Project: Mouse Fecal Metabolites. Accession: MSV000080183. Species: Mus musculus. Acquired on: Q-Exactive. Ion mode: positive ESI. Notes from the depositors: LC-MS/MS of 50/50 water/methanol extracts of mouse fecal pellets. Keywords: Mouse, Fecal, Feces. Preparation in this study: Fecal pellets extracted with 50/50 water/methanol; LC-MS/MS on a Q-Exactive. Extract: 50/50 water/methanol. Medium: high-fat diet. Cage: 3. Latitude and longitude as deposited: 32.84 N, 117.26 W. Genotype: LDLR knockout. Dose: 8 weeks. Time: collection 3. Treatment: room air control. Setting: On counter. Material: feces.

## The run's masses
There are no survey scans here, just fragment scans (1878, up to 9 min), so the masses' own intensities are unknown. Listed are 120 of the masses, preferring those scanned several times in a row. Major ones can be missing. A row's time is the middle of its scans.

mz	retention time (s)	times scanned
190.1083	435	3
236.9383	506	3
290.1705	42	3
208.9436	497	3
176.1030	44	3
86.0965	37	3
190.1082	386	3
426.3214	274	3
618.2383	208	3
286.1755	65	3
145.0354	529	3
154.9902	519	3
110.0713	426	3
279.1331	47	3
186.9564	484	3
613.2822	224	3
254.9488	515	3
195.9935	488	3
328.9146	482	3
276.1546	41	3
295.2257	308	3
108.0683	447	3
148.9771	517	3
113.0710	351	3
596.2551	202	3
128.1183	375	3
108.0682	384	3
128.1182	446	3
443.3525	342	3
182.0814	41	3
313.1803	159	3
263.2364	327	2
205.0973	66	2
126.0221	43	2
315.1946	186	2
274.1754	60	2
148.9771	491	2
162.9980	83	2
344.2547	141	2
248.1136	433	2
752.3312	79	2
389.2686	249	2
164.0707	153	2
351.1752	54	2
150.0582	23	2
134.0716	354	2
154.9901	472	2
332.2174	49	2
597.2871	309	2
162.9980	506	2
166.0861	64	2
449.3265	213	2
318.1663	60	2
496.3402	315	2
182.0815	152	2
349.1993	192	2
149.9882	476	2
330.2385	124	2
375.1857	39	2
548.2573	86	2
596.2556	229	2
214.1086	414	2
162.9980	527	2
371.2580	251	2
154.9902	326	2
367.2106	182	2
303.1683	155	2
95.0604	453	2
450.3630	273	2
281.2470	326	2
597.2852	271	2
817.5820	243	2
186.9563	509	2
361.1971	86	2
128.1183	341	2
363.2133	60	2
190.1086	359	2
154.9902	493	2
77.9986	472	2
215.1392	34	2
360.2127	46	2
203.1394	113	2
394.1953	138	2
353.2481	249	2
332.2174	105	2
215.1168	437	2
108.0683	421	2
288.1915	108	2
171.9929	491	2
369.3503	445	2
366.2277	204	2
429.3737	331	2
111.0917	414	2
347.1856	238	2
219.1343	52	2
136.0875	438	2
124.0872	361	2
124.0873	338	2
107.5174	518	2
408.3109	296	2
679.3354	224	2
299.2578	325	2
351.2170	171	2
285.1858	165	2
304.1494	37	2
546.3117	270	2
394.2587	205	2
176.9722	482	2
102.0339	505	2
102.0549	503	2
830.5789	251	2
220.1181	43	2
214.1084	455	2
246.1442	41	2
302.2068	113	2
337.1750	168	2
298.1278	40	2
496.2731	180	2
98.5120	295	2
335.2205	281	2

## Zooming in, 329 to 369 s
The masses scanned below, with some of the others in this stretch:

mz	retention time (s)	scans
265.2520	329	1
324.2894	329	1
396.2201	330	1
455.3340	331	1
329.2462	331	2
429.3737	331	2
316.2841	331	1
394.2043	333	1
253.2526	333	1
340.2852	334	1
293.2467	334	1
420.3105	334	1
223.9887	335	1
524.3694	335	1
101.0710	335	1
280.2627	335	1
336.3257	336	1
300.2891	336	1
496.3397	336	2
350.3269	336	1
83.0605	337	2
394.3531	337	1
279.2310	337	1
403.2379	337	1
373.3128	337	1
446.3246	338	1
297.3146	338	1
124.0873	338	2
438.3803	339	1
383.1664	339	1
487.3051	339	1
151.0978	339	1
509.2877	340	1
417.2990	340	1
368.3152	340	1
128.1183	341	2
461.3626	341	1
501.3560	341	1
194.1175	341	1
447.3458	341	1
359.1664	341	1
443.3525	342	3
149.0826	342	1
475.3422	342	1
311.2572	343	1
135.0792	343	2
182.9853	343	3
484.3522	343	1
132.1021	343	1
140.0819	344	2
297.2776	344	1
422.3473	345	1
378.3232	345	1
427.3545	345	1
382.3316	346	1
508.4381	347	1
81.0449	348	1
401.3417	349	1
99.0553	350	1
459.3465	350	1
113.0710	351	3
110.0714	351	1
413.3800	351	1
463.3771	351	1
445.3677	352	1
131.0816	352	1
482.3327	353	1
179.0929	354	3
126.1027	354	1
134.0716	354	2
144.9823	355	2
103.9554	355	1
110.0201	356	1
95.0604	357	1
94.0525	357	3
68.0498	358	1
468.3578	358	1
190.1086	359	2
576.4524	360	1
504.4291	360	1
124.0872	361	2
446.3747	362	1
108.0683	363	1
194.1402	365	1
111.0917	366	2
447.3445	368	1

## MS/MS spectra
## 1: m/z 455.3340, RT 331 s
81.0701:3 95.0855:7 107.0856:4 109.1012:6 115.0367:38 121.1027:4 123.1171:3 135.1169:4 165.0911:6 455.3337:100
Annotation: Ion C24H48NaO6+, likely [M+Na]+ of C24H48O6; structure open. Confidence 0.70.
Fragment ions: 455.3337 C24H48NaO6+ precursor; 165.0911 C10H13O2+; 135.1169 C10H15+; 123.1171 C9H15+; 115.0367 C3H8NaO3+; 109.1012 C8H13+; 107.0856 C8H11+; 95.0855 C7H11+; 81.0701 C6H9+

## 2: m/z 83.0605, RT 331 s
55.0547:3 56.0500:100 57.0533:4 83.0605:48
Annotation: Ion C4H7N2+, likely [M+H]+ of C4H6N2; structure open. Confidence 0.83.
Fragment ions: 83.0605 C4H7N2+ precursor; 56.0500 C3H6N+ loss of HCN
Structure candidates for C4H6N2 [M+H]+, most likely first: Fomepizole, Cc1cn[nH]c1: 15%; 4-methylimidazole, Cc1cnc[nH]1: 8%; 1-Methylimidazole, Cn1ccnc1: 8%; 2-Methylimidazole, Cc1ncc[nH]1: 4%; none of these: 65%

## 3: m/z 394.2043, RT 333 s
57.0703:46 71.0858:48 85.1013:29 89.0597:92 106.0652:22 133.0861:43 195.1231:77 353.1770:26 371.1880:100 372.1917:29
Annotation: Low-mass fragments fit 106.0652 C7H8N+, 89.0597 C4H9O2+, 85.1013 C6H13+, 71.0858 C5H11+, 57.0703 C4H9+. No confident formula. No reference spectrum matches.

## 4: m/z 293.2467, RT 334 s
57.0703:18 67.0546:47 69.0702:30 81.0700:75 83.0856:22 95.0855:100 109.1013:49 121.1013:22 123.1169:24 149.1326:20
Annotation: Tentatively the lipid FA 18:3 methyl ester (C19H32O2, [M+H]+). Confidence 0.58.
Fragment ions: 149.1326 C11H17+ loss of C8H16O2; 123.1169 C9H15+ loss of C10H18O2; 121.1013 C9H13+ loss of C10H20O2; 109.1013 C8H13+ loss of C11H20O2; 95.0855 C7H11+ loss of C12H22O2; 83.0856 C6H11+; 81.0700 C6H9+; 69.0702 C5H9+; 67.0546 C5H7+; 57.0703 C4H9+

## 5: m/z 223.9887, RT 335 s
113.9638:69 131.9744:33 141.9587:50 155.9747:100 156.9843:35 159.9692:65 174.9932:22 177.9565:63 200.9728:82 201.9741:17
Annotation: Likely inorganic or metal-containing ion. Confidence 0.80.

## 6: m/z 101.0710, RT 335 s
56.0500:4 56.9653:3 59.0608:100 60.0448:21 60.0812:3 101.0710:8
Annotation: Ion C4H9N2O+, likely [M+H]+ of C4H8N2O; structure open. Confidence 0.79.
Fragment ions: 101.0710 C4H9N2O+ precursor; 60.0448 C2H6NO+ loss of C2H3N; 59.0608 C2H7N2+ loss of C2H2O
Structure candidates for C4H8N2O [M+H]+, most likely first: N-(1-aminoethenyl)acetamide, C=C(N)NC(C)=O: 19%; N-(methyliminomethyl)acetamide, CN=CNC(C)=O: 7%; none of these: 74%

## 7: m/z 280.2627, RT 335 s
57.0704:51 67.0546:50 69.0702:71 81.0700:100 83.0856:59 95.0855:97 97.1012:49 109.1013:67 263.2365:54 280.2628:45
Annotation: Tentatively the lipid FA 18:2 amide (C18H33NO, [M+H]+). Confidence 0.66.
Fragment ions: 280.2628 C18H34NO+ precursor; 263.2365 C18H31O+ loss of NH3; 109.1013 C8H13+ loss of C10H21NO; 97.1012 C7H13+ loss of C11H21NO; 95.0855 C7H11+ loss of C11H23NO; 83.0856 C6H11+ loss of C12H23NO; 81.0700 C6H9+ loss of C12H25NO; 69.0702 C5H9+; 67.0546 C5H7+; 57.0704 C4H9+

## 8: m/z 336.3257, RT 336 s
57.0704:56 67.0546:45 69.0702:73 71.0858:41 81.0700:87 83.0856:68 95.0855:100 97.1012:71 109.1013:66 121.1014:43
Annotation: Tentatively the lipid FA 22:2 amide (C22H41NO, [M+H]+). Confidence 0.61.
Fragment ions: 121.1014 C9H13+; 109.1013 C8H13+; 97.1012 C7H13+; 95.0855 C7H11+; 83.0856 C6H11+; 81.0700 C6H9+; 71.0858 C5H11+; 69.0702 C5H9+; 67.0546 C5H7+; 57.0704 C4H9+

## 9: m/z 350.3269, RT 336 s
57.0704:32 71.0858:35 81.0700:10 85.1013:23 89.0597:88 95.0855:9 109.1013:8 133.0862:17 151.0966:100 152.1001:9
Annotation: Tentatively 2-[2-(2-tridecoxyethoxy)ethoxy]ethanol, CCCCCCCCCCCCCOCCOCCOCCO or a related isomer (C19H40O4, [M+NH4]+). Confidence 0.58. Likely class: Organooxygen compounds.
Fragment ions: 151.0966 C6H15O4+ loss of C13H29N; 109.1013 C8H13+; 95.0855 C7H11+; 85.1013 C6H13+; 81.0700 C6H9+; 71.0858 C5H11+; 57.0704 C4H9+

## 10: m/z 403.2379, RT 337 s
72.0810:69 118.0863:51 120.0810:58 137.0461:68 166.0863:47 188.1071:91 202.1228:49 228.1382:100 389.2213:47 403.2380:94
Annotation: Tentative formulas, best first: C26H31N2O2+ 0.60. Top candidate: [M+H]+ of C26H30N2O2. Under C26H31N2O2+: assigned ions: 389.2213 C25H29N2O2+, 228.1382 C15H18NO+, 202.1228 C13H16NO+, 188.1071 C12H14NO+, 166.0863 C9H12NO2+, 120.0810 C8H10N+, 118.0863 C5H12NO2+, 72.0810 C4H10N+. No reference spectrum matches.

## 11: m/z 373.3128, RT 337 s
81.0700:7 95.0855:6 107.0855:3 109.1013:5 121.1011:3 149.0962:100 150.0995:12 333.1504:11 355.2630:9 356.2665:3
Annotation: Low-mass fragments fit 95.0855 C7H11+, 81.0700 C6H9+. No confident formula. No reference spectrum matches.

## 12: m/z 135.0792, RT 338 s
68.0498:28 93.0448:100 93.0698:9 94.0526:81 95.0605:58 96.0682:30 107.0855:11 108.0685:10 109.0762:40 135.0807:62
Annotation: Losses from the precursor: CO to 107.0855. Low-mass fragments fit 107.0855 C8H11+, 95.0605 C5H7N2+, 93.0698 C7H9+, 93.0448 C5H5N2+, 68.0498 C4H6N+. No confident formula. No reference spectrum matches.

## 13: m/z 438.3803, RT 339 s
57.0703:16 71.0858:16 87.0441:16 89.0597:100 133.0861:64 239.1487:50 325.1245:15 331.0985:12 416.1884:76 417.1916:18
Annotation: Ion C23H52NO6+, likely [M+NH4]+ of C23H48O6; structure open. Confidence 0.91. Likely class: Organooxygen compounds. A better scan would help confirm this.
Fragment ions: 239.1487 C10H23O6+ loss of C13H29N; 87.0441 C4H7O2+; 71.0858 C5H11+; 57.0703 C4H9+

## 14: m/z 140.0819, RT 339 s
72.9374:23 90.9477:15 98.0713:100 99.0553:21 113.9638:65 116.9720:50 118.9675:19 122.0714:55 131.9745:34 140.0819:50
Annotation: Ion C6H10N3O+, likely [M+H]+ of C6H9N3O; structure open.

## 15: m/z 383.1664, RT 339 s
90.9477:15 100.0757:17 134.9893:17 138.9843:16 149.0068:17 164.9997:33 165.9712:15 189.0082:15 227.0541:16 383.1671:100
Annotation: Reads as iron adduct ion (FeC14H35N2O4S+). Confidence 0.77.

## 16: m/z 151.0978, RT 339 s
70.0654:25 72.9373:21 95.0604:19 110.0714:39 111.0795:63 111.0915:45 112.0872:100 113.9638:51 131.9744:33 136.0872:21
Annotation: Tentative composition C7H11N4+. Confidence 0.52.
Fragment ions: 112.0872 C5H10N3+ loss of C2HN; 111.0915 C6H11N2+ loss of CN2; 110.0714 C5H8N3+ loss of C2H3N; 95.0604 C5H7N2+ loss of C2H4N2; 70.0654 C4H8N+ loss of C3H3N3

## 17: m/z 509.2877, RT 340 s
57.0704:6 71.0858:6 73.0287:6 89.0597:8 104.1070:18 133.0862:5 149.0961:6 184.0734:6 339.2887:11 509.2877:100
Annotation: Low-mass fragments fit 104.1070 C5H14NO+, 89.0597 C4H9O2+, 73.0287 C3H5O2+, 71.0858 C5H11+, 57.0704 C4H9+. No confident formula. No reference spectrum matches.

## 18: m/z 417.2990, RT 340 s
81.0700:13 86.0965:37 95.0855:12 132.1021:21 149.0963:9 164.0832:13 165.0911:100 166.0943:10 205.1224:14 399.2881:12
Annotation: Losses from the precursor: H2O to 399.2881. Low-mass fragments fit 95.0855 C7H11+, 86.0965 C5H12N+, 81.0700 C6H9+. No confident formula. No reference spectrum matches.

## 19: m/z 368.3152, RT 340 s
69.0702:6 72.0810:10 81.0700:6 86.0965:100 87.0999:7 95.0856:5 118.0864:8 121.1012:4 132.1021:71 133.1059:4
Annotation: Tentatively the lipid FA 16:1 amide of leucine (C22H41NO3, [M+H]+). Confidence 0.66.
Fragment ions: 132.1021 C6H14NO2+; 121.1012 C9H13+; 118.0864 C5H12NO2+; 95.0856 C7H11+; 86.0965 C5H12N+; 81.0700 C6H9+; 72.0810 C4H10N+; 69.0702 C5H9+

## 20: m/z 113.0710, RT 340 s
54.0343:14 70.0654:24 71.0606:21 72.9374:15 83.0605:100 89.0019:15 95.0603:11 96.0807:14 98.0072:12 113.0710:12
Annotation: Ion C5H9N2O+, likely [M+H]+ of C5H8N2O; structure open. Confidence 0.77.
Fragment ions: 113.0710 C5H9N2O+ precursor; 95.0603 C5H7N2+ loss of H2O; 83.0605 C4H7N2+ loss of CH2O; 71.0606 C3H7N2+ loss of C2H2O; 70.0654 C4H8N+ loss of HNCO; 54.0343 C3H4N+ loss of C2H5NO

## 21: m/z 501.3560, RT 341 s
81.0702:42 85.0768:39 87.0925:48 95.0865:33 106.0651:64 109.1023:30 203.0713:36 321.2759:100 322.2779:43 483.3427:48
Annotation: Low-mass fragments fit 109.1023 C8H13+, 106.0651 C7H8N+, 95.0865 C7H11+, 87.0925 C4H11N2+, 85.0768 C4H9N2+, 81.0702 C6H9+. No confident formula. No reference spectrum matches.

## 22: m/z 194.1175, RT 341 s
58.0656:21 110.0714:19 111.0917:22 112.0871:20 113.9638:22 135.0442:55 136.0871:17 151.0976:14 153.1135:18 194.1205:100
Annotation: Losses from the precursor: C3H9N to 135.0442. Low-mass fragments fit 58.0656 C3H8N+. No confident formula. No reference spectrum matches.

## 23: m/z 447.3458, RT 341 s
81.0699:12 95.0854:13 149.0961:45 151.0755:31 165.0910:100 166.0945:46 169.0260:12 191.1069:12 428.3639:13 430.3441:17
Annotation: Tentative composition C28H47O4+. A better scan would help confirm this. Confidence 0.72.
Fragment ions: 430.3441 C28H46O3+•; 191.1069 C12H15O2+; 165.0910 C10H13O2+; 151.0755 C9H11O2+; 149.0961 C10H13O+; 95.0854 C7H11+; 81.0699 C6H9+

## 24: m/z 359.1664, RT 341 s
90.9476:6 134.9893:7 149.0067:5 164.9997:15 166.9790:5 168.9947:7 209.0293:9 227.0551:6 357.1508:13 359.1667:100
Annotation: Reads as iron adduct ion (FeC17H34NOCl+). A better scan would help confirm this. Confidence 0.80.

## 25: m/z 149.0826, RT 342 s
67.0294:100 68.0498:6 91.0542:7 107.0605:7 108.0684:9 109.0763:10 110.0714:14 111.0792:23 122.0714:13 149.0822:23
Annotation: Ion C7H9N4+, likely [M+H]+ of C7H8N4; structure open. Confidence 0.78.
Fragment ions: 149.0822 C7H9N4+ precursor; 122.0714 C6H8N3+ loss of HCN; 110.0714 C5H8N3+ loss of C2HN; 109.0763 C6H9N2+ loss of CN2; 107.0605 C6H7N2+ loss of CH2N2; 68.0498 C4H6N+ loss of C3H3N3; 67.0294 C3H3N2+ loss of C4H6N2
Structure candidates for C7H8N4 [M+H]+, most likely first: (2,6-dimethylpyrimidin-4-yl)cyanamide, Cc1cc(NC#N)nc(C)n1: 40%; (4,6-Dimethylpyrimidin-2-yl)cyanamide, Cc1cc(C)nc(NC#N)n1: 14%; 5,7-dimethyl-[1,2,4]triazolo[1,5-a]pyrimidine, Cc1cc(C)n2ncnc2n1: 10%; none of these: 36%

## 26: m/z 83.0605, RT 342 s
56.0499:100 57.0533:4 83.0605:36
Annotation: Ion C4H7N2+, likely [M+H]+ of C4H6N2; structure open. Confidence 0.95.
Fragment ions: 83.0605 C4H7N2+ precursor; 56.0499 C3H6N+ loss of HCN
Structure candidates for C4H6N2 [M+H]+, most likely first: Fomepizole, Cc1cn[nH]c1: 39%; 4-methylimidazole, Cc1cnc[nH]1: 9%; none of these: 52%

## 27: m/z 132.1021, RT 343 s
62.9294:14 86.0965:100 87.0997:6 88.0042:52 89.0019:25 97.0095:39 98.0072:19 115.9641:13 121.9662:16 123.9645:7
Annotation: Ion C6H14NO2+, likely [M+H]+ of C6H13NO2; structure open. Some main peaks are unassigned, so the spectrum may be mixed.

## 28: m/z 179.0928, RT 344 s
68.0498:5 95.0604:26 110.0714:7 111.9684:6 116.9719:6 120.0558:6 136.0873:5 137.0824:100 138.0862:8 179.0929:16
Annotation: Ion C8H11N4O+, likely [M+H]+ of C8H10N4O; structure open. Confidence 0.84.
Fragment ions: 179.0929 C8H11N4O+ precursor; 137.0824 C6H9N4+ loss of C2H2O; 136.0873 C7H10N3+ loss of HNCO; 120.0558 C6H6N3+ loss of C2H5NO; 110.0714 C5H8N3+ loss of C3H3NO; 95.0604 C5H7N2+ loss of C3H4N2O; 68.0498 C4H6N+ loss of C4H5N3O

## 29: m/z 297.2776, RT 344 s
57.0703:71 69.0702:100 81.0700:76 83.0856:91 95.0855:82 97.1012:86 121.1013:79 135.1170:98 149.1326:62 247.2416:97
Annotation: Tentatively the lipid FA 18:1 methyl ester (C19H36O2, [M+H]+). Confidence 0.65.
Fragment ions: 247.2416 C18H31+; 149.1326 C11H17+; 135.1170 C10H15+; 121.1013 C9H13+; 97.1012 C7H13+; 95.0855 C7H11+; 83.0856 C6H11+; 81.0700 C6H9+; 69.0702 C5H9+; 57.0703 C4H9+

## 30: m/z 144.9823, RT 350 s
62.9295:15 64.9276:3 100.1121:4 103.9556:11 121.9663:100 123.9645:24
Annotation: Likely inorganic or metal-containing ion. Confidence 0.80.

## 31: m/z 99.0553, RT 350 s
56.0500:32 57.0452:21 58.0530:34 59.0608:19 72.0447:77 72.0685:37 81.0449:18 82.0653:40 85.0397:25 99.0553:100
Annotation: Ion C4H7N2O+, likely [M+H]+ of C4H6N2O; structure open. Confidence 0.90.
Fragment ions: 99.0553 C4H7N2O+ precursor; 85.0397 C3H5N2O+ loss of CH2; 81.0449 C4H5N2+ loss of H2O; 72.0447 C3H6NO+ loss of HCN; 57.0452 C2H5N2+ loss of C2H2O; 56.0500 C3H6N+ loss of HNCO

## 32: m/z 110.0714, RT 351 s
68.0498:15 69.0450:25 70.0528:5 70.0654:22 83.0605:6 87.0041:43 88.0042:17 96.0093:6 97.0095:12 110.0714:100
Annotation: Composition C5H8N3+; not identified further. A better scan would help confirm this.

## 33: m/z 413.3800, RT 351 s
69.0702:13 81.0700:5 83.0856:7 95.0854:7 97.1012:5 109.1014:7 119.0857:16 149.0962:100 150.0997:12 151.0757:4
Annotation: Ion C29H49O+, likely [M+H]+ of C29H48O; structure open. Confidence 0.75. Likely class: Prenol lipids.
Fragment ions: 149.0962 C10H13O+; 119.0857 C9H11+; 109.1014 C8H13+; 97.1012 C7H13+; 95.0854 C7H11+; 83.0856 C6H11+; 81.0700 C6H9+; 69.0702 C5H9+
Structure candidates for C29H48O [M+H]+, most likely first: CC(C)=CCCC(C)CCCC(C)CCCC1(C)CCc2c(C)cc(C)c(C)c2O1 (in silico): 10%; none of these: 90%

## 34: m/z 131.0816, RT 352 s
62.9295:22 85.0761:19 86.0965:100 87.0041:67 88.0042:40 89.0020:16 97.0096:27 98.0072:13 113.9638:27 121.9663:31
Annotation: Composition C5H11N2O2+; not identified further. A better scan would help confirm this. Some main peaks are unassigned, so the spectrum may be mixed.

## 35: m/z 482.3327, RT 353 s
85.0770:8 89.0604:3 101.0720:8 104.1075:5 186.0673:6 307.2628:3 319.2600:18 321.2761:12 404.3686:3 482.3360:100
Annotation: Tentative composition C23H48NO9+. The call may need more than this one scan.

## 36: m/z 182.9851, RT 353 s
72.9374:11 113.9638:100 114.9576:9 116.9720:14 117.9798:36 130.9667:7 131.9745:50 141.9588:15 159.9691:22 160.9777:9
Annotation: Likely inorganic or metal-containing ion. Confidence 0.80.

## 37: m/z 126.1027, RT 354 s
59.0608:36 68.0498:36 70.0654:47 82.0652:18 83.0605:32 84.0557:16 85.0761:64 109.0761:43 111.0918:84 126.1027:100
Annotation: Composition C6H12N3+; not identified further. Confidence 1.00.
Fragment ions: 126.1027 C6H12N3+ precursor; 109.0761 C6H9N2+ loss of NH3; 85.0761 C4H9N2+ loss of C2H3N; 84.0557 C3H6N3+ loss of C3H6; 83.0605 C4H7N2+ loss of C2H5N; 82.0652 C5H8N+ loss of CH4N2; 70.0654 C4H8N+ loss of C2H4N2; 68.0498 C4H6N+ loss of C2H6N2; 59.0608 C2H7N2+ loss of C4H5N

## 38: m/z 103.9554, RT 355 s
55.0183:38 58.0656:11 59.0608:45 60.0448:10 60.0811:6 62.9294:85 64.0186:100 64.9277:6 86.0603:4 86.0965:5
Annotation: No confident formula. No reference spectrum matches.

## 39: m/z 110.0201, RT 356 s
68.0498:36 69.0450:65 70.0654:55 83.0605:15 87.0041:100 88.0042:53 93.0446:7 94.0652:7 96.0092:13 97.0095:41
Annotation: No confident formula. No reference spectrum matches.

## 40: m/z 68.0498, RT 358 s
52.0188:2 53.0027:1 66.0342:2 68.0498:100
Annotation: Ion C4H6N+, likely [M+H]+ of C4H5N; structure open.

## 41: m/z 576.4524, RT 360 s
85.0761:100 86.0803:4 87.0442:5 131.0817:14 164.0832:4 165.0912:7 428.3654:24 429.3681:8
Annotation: Low-mass fragments fit 87.0442 C4H7O2+, 85.0761 C4H9N2+. No confident formula. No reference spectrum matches.

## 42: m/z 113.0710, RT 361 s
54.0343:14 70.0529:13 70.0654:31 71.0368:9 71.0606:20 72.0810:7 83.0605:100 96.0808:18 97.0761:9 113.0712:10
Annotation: Ion C5H9N2O+, likely [M+H]+ of C5H8N2O; structure open. Confidence 0.78.
Fragment ions: 113.0712 C5H9N2O+ precursor; 83.0605 C4H7N2+ loss of CH2O; 71.0606 C3H7N2+ loss of C2H2O; 70.0654 C4H8N+ loss of HNCO; 54.0343 C3H4N+ loss of C2H5NO

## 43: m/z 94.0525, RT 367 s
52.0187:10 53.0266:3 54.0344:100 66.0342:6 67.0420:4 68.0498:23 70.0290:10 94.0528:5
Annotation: Low-mass fragments fit 66.0342 C4H4N+, 54.0344 C3H4N+, 52.0187 C3H2N+. No confident formula. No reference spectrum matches.

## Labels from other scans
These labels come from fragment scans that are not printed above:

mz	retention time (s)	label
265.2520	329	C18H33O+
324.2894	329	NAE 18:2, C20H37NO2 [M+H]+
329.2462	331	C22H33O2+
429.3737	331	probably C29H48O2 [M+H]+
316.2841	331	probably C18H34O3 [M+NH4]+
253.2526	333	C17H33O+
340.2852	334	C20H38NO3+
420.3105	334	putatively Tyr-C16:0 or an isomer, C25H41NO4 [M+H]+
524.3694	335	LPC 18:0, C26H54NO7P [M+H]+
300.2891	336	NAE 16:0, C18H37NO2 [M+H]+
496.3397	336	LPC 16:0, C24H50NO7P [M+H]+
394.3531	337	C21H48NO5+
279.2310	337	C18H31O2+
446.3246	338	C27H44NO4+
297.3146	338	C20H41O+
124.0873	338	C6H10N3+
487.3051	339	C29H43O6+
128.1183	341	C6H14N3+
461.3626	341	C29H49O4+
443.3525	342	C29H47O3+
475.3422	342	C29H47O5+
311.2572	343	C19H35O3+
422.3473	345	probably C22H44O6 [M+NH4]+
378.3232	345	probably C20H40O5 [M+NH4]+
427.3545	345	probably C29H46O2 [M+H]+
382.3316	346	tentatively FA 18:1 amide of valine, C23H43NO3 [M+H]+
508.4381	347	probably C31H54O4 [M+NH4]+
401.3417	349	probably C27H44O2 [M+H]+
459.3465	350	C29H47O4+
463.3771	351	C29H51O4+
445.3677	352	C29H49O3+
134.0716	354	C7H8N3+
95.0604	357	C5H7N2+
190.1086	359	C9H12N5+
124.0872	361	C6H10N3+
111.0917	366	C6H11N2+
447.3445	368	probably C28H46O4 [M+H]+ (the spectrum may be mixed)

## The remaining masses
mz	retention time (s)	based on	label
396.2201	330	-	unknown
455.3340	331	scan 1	probably C24H48O6 [M+Na]+
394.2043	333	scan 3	unknown
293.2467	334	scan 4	tentatively FA 18:3 methyl ester, C19H32O2 [M+H]+
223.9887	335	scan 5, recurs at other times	probably an inorganic or metal-containing ion (perhaps background, or a peak's tail)
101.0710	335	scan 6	probably C4H8N2O [M+H]+
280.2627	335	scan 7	tentatively FA 18:2 amide, C18H33NO [M+H]+
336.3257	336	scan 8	tentatively FA 22:2 amide, C22H41NO [M+H]+, usually a lab contaminant
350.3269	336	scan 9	tentatively 2-[2-(2-tridecoxyethoxy)ethoxy]ethanol or an isomer, C19H40O4 [M+NH4]+, usually a lab contaminant
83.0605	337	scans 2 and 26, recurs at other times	probably C4H6N2 [M+H]+ (perhaps background, or a peak's tail)
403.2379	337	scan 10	unknown
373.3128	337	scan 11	unknown
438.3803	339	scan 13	probably C23H48O6 [M+NH4]+
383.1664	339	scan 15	probably an iron adduct ion
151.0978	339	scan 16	tentatively C7H11N4+
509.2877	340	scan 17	unknown
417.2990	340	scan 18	unknown
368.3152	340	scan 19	tentatively FA 16:1 amide of leucine, C22H41NO3 [M+H]+
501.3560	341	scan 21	unknown
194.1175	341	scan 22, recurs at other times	unknown (perhaps background, or a peak's tail)
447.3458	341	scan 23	tentatively C28H47O4+
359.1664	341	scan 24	probably an iron adduct ion
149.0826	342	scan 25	probably C7H8N4 [M+H]+
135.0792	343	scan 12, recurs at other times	unknown (perhaps background, or a peak's tail)
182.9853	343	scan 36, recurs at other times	probably an inorganic or metal-containing ion (perhaps background, or a peak's tail)
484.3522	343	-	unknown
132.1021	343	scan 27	probably C6H13NO2 [M+H]+ (the spectrum may be mixed)
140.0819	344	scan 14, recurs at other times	probably C6H9N3O [M+H]+ (perhaps background, or a peak's tail)
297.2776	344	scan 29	tentatively FA 18:1 methyl ester, C19H36O2 [M+H]+
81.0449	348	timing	probably [M+H-H2O]+ of the molecule that gives 99.0553 (C4H6N2O)
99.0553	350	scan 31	probably C4H6N2O [M+H]+
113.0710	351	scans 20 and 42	probably C5H8N2O [M+H]+
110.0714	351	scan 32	probably C5H8N3+
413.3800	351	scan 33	probably C29H48O [M+H]+
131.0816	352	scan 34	probably C5H11N2O2+ (the spectrum may be mixed)
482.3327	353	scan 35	tentatively C23H48NO9+
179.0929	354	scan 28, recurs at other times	probably C8H10N4O [M+H]+ (perhaps background, or a peak's tail)
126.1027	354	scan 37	C6H12N3+
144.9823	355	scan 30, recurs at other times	probably an inorganic or metal-containing ion (perhaps background, or a peak's tail)
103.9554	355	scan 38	unknown
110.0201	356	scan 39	unknown
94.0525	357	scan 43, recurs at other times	unknown (perhaps background, or a peak's tail)
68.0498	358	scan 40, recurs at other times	probably C4H5N [M+H]+ (perhaps background, or a peak's tail)
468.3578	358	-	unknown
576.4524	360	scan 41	unknown
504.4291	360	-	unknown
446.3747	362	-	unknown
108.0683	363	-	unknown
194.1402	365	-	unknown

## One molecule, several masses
- At 350 s, 2 masses probably come from one molecule, C4H6N2O: 99.0553 [M+H]+ and 81.0449 [M+H-H2O]+.